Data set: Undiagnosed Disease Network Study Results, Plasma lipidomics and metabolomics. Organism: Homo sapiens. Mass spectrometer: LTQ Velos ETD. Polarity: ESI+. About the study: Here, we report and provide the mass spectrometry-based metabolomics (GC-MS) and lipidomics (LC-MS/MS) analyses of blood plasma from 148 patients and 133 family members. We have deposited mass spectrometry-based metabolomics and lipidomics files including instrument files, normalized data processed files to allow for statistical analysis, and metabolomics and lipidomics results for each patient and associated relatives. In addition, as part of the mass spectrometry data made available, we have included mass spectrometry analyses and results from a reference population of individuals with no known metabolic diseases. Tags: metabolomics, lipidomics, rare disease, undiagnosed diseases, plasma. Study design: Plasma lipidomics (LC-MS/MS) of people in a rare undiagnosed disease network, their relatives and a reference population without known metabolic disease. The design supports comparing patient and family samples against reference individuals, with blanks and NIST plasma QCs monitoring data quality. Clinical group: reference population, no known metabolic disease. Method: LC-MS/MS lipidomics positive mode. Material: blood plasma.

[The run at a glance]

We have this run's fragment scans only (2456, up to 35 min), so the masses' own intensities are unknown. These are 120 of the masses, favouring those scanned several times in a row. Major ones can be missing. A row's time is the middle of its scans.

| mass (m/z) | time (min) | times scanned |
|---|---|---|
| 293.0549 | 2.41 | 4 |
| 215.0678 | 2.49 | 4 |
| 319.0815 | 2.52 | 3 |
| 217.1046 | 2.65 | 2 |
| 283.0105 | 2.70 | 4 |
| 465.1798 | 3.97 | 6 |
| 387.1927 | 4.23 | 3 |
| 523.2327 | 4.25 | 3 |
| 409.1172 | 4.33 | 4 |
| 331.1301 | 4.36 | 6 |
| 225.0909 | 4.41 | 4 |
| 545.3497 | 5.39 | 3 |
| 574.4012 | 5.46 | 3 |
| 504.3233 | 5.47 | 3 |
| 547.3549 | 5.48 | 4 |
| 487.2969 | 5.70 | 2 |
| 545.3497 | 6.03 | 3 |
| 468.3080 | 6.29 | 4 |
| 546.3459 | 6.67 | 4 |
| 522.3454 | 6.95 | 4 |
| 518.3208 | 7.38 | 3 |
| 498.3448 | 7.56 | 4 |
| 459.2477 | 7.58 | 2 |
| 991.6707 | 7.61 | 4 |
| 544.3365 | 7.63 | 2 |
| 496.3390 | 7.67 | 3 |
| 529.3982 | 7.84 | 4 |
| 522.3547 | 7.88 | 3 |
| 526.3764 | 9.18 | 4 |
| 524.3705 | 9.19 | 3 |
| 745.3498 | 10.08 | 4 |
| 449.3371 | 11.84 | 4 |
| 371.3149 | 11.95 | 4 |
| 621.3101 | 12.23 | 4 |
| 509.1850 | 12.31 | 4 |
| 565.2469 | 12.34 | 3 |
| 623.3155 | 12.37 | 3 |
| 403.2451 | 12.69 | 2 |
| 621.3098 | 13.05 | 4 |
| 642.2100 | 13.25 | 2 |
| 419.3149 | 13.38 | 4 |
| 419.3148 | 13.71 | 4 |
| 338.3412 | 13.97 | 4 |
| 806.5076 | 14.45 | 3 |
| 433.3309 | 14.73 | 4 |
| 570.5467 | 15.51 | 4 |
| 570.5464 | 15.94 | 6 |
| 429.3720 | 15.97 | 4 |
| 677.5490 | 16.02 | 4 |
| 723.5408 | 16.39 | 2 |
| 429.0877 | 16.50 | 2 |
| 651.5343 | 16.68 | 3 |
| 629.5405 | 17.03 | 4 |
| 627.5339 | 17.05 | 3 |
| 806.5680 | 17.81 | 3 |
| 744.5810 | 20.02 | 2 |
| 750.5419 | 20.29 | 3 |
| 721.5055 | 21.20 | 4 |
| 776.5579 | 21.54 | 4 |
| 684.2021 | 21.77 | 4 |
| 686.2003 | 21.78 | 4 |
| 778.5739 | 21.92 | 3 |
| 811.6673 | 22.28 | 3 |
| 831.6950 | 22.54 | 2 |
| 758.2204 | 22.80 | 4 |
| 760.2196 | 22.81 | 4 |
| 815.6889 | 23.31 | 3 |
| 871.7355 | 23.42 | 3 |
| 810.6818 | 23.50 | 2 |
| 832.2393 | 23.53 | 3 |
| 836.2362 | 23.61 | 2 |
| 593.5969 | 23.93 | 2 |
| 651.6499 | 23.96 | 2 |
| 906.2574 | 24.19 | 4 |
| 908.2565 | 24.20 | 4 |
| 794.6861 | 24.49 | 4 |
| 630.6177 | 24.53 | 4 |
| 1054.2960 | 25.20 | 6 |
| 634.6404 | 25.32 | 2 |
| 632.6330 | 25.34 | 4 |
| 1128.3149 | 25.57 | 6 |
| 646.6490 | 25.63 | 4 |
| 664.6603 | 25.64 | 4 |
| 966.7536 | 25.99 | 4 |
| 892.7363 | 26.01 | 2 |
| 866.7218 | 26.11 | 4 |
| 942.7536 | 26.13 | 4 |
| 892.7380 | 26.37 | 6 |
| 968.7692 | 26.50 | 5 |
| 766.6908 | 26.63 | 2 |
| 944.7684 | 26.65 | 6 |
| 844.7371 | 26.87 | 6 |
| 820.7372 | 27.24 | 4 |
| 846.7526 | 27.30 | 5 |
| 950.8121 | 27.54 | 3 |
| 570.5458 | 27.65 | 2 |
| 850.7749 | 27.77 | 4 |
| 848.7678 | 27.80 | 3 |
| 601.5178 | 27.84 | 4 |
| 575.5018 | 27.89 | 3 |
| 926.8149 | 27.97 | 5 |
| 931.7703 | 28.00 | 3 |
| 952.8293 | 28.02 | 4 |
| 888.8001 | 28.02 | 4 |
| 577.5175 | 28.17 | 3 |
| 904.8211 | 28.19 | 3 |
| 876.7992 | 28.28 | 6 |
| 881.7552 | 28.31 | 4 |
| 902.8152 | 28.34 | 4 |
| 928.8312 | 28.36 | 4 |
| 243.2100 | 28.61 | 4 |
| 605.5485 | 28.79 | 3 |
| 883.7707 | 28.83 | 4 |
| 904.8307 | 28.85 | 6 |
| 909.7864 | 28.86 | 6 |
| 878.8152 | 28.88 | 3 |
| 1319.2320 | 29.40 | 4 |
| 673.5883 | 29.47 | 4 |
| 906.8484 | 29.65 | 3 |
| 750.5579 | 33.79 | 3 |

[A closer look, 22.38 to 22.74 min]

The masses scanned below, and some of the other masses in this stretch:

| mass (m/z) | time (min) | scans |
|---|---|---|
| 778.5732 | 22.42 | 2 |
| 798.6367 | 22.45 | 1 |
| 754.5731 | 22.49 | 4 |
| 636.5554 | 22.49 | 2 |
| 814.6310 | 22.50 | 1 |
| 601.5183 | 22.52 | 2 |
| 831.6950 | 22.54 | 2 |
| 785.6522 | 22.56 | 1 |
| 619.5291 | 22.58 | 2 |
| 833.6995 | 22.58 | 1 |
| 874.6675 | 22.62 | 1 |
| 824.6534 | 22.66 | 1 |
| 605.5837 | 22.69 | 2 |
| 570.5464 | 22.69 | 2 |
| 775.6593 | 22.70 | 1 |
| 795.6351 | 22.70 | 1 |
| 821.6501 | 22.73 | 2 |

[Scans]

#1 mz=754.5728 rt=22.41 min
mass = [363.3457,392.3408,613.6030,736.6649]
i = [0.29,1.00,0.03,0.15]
Composition C43H81NO7P+; not identified further. Class: Glycerophospholipids. A better scan would help confirm this.

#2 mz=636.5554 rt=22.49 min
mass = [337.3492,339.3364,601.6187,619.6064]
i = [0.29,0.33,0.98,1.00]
Best ion formula, uncertain: C39H74NO5+. A better scan would help confirm this. Some main peaks are unassigned, so the spectrum may be mixed.

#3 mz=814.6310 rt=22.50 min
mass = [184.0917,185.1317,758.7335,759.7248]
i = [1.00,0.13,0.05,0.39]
Best ion formula, uncertain: C46H89NO8P+. A better scan would help confirm this. Some main peaks are unassigned, so the spectrum may be mixed.

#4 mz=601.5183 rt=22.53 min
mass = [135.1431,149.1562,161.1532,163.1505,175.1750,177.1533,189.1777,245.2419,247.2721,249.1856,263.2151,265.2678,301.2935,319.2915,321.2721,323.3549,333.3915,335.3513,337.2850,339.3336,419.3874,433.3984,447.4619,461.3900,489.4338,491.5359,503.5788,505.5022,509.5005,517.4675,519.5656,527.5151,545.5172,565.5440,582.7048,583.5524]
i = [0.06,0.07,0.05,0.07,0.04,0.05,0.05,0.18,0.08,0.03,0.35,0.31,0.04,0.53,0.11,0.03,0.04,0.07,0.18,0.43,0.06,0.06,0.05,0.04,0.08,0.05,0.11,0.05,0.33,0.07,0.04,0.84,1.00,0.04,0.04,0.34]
Best ion formula, uncertain: C39H69O4+. A better scan would help confirm this.

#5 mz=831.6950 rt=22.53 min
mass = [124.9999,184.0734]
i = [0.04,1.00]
Ion C47H96N2O7P+, likely [M+H]+ of C47H95N2O7P; structure open.
Peak formulas, by exact mass:
  m/z 184.0734 C5H15NO4P+

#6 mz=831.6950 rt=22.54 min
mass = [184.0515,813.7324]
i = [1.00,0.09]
Ion C47H96N2O7P+, likely [M+H]+ of C47H95N2O7P; structure open. A better scan would help confirm this.

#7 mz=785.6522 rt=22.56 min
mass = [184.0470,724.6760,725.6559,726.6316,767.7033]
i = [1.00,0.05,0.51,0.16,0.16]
Best ion formula, uncertain: C45H90N2O6P+. A better scan would help confirm this.

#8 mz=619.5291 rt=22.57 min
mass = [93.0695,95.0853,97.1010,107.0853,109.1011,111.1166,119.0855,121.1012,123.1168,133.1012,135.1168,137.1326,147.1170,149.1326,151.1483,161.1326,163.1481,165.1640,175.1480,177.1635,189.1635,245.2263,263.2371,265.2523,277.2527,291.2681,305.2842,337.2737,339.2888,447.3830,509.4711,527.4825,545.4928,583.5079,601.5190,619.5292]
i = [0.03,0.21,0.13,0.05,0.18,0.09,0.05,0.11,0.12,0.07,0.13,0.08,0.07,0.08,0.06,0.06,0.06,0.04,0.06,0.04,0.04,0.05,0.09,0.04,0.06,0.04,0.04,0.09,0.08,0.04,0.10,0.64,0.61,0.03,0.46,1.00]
Ion C39H71O5+, likely [M+H]+ of C39H70O5; structure open.
Peak formulas, by exact mass:
  m/z 93.0695 C7H9+
  m/z 95.0853 C7H11+
  m/z 97.1010 C7H13+
  m/z 107.0853 C8H11+
  m/z 109.1011 C8H13+
  m/z 111.1166 C8H15+
  m/z 119.0855 C9H11+
  m/z 121.1012 C9H13+
  m/z 123.1168 C9H15+
  m/z 133.1012 C10H13+
  m/z 135.1168 C10H15+
  m/z 137.1326 C10H17+
  m/z 147.1170 C11H15+
  m/z 149.1326 C11H17+
  m/z 151.1483 C11H19+
  m/z 161.1326 C12H17+
  m/z 163.1481 C12H19+
  m/z 165.1640 C12H21+
  m/z 175.1480 C13H19+
  m/z 177.1635 C13H21+
  m/z 189.1635 C14H21+
  m/z 245.2263 C18H29+
  m/z 263.2371 C18H31O+
  m/z 265.2523 C18H33O+
  m/z 277.2527 C19H33O+
  m/z 291.2681 C20H35O+
  m/z 305.2842 C21H37O+
  m/z 337.2737 C21H37O3+
  m/z 339.2888 C21H39O3+
  m/z 447.3830 C29H51O3+
  m/z 509.4711 C36H61O+
  m/z 527.4825 C36H63O2+ (C3H8O3 lost)
  m/z 545.4928 C36H65O3+ (C3H6O2 lost)
  m/z 583.5079 C39H67O3+ (2 H2O lost)
  m/z 601.5190 C39H69O4+ (H2O lost)
  m/z 619.5292 C39H71O5+ precursor

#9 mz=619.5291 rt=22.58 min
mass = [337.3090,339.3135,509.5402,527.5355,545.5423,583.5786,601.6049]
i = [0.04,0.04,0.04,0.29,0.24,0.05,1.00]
Reads as inorganic or metal-containing ion.

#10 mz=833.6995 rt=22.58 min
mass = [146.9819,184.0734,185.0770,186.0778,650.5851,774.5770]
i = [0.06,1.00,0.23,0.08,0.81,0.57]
Best ion formula, uncertain: C47H96N2O7P+. What was isolated is the M+2 isotope of that ion.

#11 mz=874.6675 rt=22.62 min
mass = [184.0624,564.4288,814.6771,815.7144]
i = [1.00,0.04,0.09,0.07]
Best ion formula, uncertain: C52H93NO7P+. A better scan would help confirm this. Some main peaks are unassigned, so the spectrum may be mixed.

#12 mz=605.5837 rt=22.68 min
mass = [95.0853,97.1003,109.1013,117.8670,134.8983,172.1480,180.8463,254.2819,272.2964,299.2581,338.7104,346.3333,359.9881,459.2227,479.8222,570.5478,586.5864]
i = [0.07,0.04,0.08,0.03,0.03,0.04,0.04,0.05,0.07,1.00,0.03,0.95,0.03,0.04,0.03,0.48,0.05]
Precursor loses H2O + NH3 to 570.5478. Small ions: 109.1013 C8H13+, 95.0853 C7H11+.

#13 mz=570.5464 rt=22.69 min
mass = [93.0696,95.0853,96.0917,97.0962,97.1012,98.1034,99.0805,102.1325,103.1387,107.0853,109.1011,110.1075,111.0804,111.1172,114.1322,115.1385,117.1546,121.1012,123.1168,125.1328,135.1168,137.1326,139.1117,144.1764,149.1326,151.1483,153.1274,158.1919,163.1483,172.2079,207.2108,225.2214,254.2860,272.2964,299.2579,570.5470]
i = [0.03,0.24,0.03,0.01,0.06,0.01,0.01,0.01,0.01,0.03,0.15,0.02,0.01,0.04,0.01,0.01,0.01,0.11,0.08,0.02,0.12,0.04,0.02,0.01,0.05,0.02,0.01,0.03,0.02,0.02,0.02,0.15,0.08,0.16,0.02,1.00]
Best ion formula, uncertain: C35H72NO4+. A better scan would help confirm this.
Peak formulas, by exact mass:
  m/z 93.0696 C7H9+
  m/z 95.0853 C7H11+
  m/z 97.1012 C7H13+
  m/z 107.0853 C8H11+
  m/z 109.1011 C8H13+
  m/z 111.0804 C7H11O+
  m/z 111.1172 C8H15+
  m/z 121.1012 C9H13+
  m/z 123.1168 C9H15+
  m/z 125.1328 C9H17+
  m/z 135.1168 C10H15+
  m/z 137.1326 C10H17+
  m/z 139.1117 C9H15O+
  m/z 149.1326 C11H17+
  m/z 151.1483 C11H19+
  m/z 153.1274 C10H17O+
  m/z 163.1483 C12H19+
  m/z 207.2108 C15H27+
  m/z 225.2214 C15H29O+
  m/z 299.2579 C18H35O3+
  m/z 570.5470 C35H72NO4+ precursor

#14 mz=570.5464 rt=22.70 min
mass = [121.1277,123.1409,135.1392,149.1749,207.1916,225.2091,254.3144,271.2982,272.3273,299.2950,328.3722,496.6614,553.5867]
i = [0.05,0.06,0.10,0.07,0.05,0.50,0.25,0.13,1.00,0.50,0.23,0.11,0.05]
Best ion formula, uncertain: C35H72NO4+. A better scan would help confirm this.

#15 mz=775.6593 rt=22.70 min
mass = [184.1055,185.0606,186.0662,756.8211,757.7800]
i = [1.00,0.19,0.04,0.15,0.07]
Best ion formula, uncertain: C44H90N2O6P+. What was isolated is the M+2 isotope of that ion.

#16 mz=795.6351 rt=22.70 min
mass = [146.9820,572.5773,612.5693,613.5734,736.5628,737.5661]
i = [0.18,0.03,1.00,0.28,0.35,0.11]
Ion C44H89N2NaO6P+, likely [M+Na]+ of C44H89N2O6P; structure open. Class: Sphingolipids.
Peak formulas, by exact mass:
  m/z 146.9820 C2H5NaO4P+
  m/z 736.5628 C41H80NNaO6P+ (C3H9N lost)

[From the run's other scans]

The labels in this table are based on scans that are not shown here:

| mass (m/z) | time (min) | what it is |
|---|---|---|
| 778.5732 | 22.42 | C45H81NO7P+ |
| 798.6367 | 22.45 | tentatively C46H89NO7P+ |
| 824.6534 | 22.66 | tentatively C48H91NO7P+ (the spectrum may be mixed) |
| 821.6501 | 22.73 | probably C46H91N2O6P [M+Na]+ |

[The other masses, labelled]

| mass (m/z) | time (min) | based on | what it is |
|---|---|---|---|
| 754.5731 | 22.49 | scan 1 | probably C43H81NO7P+ |
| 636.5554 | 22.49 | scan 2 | tentatively C39H74NO5+ (the spectrum may be mixed) |
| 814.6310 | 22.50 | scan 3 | tentatively C46H89NO8P+ (the spectrum may be mixed) |
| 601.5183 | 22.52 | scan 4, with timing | probably [M+H-H2O]+ of the molecule that gives 619.5291 (C39H70O5) |
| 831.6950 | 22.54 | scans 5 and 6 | probably C47H95N2O7P [M+H]+ |
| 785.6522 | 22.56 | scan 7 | tentatively C45H90N2O6P+ |
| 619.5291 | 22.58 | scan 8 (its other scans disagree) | probably C39H70O5 [M+H]+ |
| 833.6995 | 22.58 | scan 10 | perhaps an isotope peak of C47H96N2O7P+ |
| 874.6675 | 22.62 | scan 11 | tentatively C52H93NO7P+ (the spectrum may be mixed) |
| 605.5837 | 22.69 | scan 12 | unknown |
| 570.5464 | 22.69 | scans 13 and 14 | tentatively C35H72NO4+ |
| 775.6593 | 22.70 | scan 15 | perhaps an isotope peak of C44H90N2O6P+ |
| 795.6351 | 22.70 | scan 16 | probably C44H89N2O6P [M+Na]+ |

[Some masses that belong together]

- At 22.58 min, 2 masses probably come from one molecule, C39H70O5: 619.5291 [M+H]+ and 601.5183 [M+H-H2O]+.